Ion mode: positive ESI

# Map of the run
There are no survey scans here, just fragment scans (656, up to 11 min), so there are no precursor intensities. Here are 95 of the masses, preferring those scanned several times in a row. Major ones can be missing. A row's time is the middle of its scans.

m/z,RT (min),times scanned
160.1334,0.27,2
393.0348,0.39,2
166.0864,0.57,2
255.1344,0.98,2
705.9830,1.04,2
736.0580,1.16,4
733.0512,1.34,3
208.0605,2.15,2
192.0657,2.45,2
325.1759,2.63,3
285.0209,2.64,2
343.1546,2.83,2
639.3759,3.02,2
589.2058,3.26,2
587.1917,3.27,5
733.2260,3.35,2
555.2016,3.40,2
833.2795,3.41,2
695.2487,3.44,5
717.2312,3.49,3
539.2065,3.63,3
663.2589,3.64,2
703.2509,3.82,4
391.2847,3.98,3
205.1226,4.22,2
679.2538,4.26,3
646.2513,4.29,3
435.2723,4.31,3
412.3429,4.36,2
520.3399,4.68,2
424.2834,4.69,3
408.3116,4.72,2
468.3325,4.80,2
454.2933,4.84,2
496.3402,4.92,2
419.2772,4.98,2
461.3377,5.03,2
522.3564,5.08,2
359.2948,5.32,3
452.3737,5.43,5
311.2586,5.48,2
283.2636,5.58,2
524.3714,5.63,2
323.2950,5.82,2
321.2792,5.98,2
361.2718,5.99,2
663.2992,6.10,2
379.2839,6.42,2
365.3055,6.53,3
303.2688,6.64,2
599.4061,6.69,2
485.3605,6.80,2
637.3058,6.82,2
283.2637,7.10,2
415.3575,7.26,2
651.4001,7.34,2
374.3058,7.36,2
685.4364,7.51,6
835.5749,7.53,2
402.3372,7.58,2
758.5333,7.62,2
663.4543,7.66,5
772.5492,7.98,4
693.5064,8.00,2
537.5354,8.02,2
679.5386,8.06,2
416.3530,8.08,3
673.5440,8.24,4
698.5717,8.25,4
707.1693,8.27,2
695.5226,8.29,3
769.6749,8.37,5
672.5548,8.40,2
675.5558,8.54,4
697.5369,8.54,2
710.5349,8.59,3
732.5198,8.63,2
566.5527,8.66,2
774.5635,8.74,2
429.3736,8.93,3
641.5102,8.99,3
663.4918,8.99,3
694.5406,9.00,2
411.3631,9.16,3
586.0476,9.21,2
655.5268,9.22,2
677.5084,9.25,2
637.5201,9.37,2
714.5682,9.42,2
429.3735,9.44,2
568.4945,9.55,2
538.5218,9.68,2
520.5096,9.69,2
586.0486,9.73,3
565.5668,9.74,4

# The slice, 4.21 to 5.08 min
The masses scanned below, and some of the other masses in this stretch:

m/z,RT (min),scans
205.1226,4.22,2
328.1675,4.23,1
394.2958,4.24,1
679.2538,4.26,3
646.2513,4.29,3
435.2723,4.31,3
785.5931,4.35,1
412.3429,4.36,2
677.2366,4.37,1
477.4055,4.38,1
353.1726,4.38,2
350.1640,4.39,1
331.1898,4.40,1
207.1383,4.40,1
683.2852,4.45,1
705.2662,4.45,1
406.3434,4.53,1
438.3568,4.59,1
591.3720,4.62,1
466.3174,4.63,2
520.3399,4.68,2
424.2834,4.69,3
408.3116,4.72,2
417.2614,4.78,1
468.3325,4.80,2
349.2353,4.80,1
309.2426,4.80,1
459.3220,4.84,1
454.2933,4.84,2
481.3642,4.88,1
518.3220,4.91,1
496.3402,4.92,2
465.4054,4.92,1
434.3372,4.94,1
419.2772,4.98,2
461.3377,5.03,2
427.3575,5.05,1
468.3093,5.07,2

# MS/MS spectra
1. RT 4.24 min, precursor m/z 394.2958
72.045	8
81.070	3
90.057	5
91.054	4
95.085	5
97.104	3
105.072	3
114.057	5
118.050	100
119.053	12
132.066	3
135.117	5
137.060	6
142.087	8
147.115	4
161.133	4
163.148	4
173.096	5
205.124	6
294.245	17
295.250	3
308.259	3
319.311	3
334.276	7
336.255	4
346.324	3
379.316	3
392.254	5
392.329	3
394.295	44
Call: Ion formula probably C23H40NO4+. (p = 0.77).
Annotated peaks: 394.295: C23H40NO4+ (precursor); 205.124: C13H17O2+ loss of C10H23NO2; 173.096: C12H13O+; 161.133: C12H17+; 142.087: C7H12NO2+; 137.060: C8H9O2+; 135.117: C10H15+; 118.050: C4H8NO3+; 95.085: C7H11+; 91.054: C7H7+; 72.045: C3H6NO+

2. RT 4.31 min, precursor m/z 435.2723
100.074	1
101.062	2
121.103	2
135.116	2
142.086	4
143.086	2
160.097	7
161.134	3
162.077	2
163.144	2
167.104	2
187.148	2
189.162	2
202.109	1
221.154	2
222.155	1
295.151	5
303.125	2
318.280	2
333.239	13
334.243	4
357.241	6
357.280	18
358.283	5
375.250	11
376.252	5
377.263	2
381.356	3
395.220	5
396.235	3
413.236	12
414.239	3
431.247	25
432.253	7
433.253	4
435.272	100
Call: Ion formula probably C23H40NaO6+. This scan alone may not settle the call.

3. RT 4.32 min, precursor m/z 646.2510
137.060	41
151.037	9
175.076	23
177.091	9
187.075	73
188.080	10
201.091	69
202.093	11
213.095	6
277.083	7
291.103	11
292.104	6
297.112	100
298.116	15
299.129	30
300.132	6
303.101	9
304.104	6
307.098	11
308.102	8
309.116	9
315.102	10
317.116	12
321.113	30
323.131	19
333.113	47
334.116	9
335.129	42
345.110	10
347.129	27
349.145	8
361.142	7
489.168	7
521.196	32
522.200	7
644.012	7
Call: Small ions: 137.060 C8H9O2+. Formula: undetermined. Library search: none.

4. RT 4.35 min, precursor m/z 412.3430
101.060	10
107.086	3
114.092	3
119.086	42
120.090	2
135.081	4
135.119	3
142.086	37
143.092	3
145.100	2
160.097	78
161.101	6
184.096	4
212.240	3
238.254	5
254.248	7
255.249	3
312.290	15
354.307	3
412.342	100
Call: Ranked ion formulas (unconfirmed): C24H46NO4+, score 0.84. The first would be C24H45NO4 as [M+H]+. Assuming C24H46NO4+: assigned product ions: 312.290 C19H38NO2+, 254.248 C16H32NO+, 238.254 C16H32N+, 184.096 C9H14NO3+, 160.097 C7H14NO3+, 142.086 C7H12NO2+, 135.081 C9H11O+, 119.086 C9H11+, 107.086 C8H11+, 101.060 C5H9O2+. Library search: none.

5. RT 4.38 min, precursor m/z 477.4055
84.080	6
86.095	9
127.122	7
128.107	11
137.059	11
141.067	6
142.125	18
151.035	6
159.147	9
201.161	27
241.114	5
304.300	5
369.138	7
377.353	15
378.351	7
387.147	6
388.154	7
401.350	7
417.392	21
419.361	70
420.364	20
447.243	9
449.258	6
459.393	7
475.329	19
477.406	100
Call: Small ions: 128.107 C7H14NO+, 84.080 C5H10N+. Formula: undetermined. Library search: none.

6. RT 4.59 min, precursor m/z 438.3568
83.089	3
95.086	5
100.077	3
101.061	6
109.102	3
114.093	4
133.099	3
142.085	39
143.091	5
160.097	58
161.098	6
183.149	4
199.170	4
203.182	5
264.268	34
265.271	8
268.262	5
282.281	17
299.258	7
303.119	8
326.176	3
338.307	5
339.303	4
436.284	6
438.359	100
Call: Ion formula probably C26H48NO4+. This scan alone may not settle the call. (p = 0.85).
Annotated peaks: 438.359: C26H48NO4+ (precursor); 299.258: C18H35O3+ loss of C8H13NO; 264.268: C18H34N+ loss of C8H14O4; 199.170: C12H23O2+; 160.097: C7H14NO3+; 109.102: C8H13+; 95.086: C7H11+

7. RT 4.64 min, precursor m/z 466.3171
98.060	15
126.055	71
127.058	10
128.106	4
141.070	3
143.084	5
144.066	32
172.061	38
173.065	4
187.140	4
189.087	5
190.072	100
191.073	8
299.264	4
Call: Ranked ion formulas (unconfirmed): C26H44NO6+, score 0.68. Assuming C26H44NO6+: fragment formulas: 190.072 C7H12NO5+, 172.061 C7H10NO4+, 144.066 C6H10NO3+, 126.055 C6H8NO2+, 98.060 C5H8NO+. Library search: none.

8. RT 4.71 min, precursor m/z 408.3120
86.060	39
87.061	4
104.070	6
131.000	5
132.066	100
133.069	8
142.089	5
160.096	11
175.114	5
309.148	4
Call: Small ions: 132.066 C5H10NO3+, 86.060 C4H8NO+. Ranked ion formulas (unconfirmed): C24H42NO4+, score 0.26. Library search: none.

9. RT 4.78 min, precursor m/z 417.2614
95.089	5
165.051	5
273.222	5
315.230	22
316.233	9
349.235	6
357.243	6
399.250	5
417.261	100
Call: Ion formula probably C23H38NaO5+. This scan alone may not settle the call. (p = 0.75).
Annotated peaks: 417.261: C23H38NaO5+ (precursor); 399.250: C23H36NaO4+ loss of H2O; 357.243: C23H33O3+; 349.235: C19H34NaO4+ loss of C4H4O; 315.230: C19H32NaO2+ loss of C4H6O3; 273.222: C19H29O+ loss of C4H9NaO4

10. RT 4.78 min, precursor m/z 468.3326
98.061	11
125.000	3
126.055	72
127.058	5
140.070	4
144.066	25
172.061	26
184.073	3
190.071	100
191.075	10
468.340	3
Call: Small ions: 172.061 C7H10NO4+, 144.066 C6H10NO3+, 126.055 C6H8NO2+, 98.061 C5H8NO+. Formula: undetermined. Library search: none.

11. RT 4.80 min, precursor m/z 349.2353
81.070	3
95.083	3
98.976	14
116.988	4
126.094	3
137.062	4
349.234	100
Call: The ion is C19H34NaO4+. This ion alone may not settle the call.

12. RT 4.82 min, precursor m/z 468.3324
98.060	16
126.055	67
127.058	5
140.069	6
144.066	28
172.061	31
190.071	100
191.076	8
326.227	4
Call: Small ions: 126.055 C6H8NO2+, 98.060 C5H8NO+. Formula: undetermined. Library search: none.

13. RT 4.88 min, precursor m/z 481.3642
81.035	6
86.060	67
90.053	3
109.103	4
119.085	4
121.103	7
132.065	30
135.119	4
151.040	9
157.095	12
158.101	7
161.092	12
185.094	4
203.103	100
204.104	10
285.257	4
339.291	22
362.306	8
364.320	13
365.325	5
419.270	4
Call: Small ions: 161.092 C6H13N2O3+, 132.065 C5H10NO3+, 86.060 C4H8NO+. Ranked ion formulas (unconfirmed): C27H49N2O5+, score 0.48. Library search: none.

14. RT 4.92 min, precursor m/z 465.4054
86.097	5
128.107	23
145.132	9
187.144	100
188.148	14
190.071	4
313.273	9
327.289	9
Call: Ranked ion formulas (unconfirmed): C28H53N2O3+, score 0.66. The first would be C28H52N2O3 as [M+H]+. Assuming C28H53N2O3+: fragment formulas: 327.289 C20H39O3+, 187.144 C9H19N2O2+, 128.107 C7H14NO+, 86.097 C5H12N+. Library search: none.

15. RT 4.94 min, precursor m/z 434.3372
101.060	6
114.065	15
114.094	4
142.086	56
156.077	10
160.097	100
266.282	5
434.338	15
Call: Small ions: 160.097 C7H14NO3+, 156.077 C6H10N3O2+, 142.086 C7H12NO2+, 101.060 C5H9O2+. Ranked ion formulas (unconfirmed): C25H44N3O3+, score 0.12. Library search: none.

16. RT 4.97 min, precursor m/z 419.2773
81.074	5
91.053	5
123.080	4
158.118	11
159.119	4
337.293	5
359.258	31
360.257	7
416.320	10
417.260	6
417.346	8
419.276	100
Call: The ion is C23H40NaO5+. This scan alone may not settle the call.

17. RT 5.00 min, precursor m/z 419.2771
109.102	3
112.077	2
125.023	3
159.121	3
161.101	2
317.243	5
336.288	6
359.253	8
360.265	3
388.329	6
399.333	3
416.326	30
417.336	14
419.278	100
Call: The ion is C23H40NaO5+. This scan alone may not settle the call.

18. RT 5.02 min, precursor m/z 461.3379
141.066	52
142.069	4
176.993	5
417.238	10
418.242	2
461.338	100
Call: The ion is C27H45N2O4+. This scan alone may not settle the call. (p = 0.97).
Annotated peaks: 461.338: C27H45N2O4+ (precursor); 141.066: C6H9N2O2+

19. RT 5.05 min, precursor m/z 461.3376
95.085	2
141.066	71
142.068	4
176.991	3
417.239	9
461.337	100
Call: The ion is C27H45N2O4+. This scan alone may not settle the call. (p = 0.96).
Annotated peaks: 461.337: C27H45N2O4+ (precursor); 141.066: C6H9N2O2+

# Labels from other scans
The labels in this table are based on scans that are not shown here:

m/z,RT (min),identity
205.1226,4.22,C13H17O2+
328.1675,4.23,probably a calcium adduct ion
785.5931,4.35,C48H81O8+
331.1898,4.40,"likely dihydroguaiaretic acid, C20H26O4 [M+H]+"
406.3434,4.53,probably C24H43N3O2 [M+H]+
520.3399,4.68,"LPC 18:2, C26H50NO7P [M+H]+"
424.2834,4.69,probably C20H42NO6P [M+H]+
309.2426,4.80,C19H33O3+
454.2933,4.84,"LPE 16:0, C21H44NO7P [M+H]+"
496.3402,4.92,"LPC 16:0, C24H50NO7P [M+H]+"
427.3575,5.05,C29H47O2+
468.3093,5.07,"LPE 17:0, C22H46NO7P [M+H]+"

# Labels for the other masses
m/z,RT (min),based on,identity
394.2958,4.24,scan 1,tentatively C23H40NO4+
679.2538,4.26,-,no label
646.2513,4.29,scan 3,no label
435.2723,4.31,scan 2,tentatively C23H40NaO6+
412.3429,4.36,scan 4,no label
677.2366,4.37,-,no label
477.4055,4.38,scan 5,no label
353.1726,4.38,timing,probably [M+Na]+ of the molecule that gives 331.1898 (likely dihydroguaiaretic acid)
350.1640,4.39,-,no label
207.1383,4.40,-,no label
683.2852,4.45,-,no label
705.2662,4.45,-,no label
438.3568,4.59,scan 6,tentatively C26H48NO4+
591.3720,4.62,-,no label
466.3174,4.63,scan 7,no label
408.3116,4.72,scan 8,no label
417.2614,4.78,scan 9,tentatively C23H38NaO5+
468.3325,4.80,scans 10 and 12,no label
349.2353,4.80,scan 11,probably C19H34NaO4+
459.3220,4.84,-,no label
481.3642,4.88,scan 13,no label
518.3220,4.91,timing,probably [M+Na]+ of the molecule that gives 496.3402 (LPC 16:0)
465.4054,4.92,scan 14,no label
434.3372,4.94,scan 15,no label
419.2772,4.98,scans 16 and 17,probably C23H40NaO5+
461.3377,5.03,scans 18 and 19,probably C27H45N2O4+

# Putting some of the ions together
- At 4.40 min, 2 masses probably come from one molecule, likely dihydroguaiaretic acid (C20H26O4): 331.1898 [M+H]+ and 353.1726 [M+Na]+.
- At 4.92 min, 2 masses probably come from one molecule, LPC 16:0 (C24H50NO7P): 496.3402 [M+H]+ and 518.3220 [M+Na]+.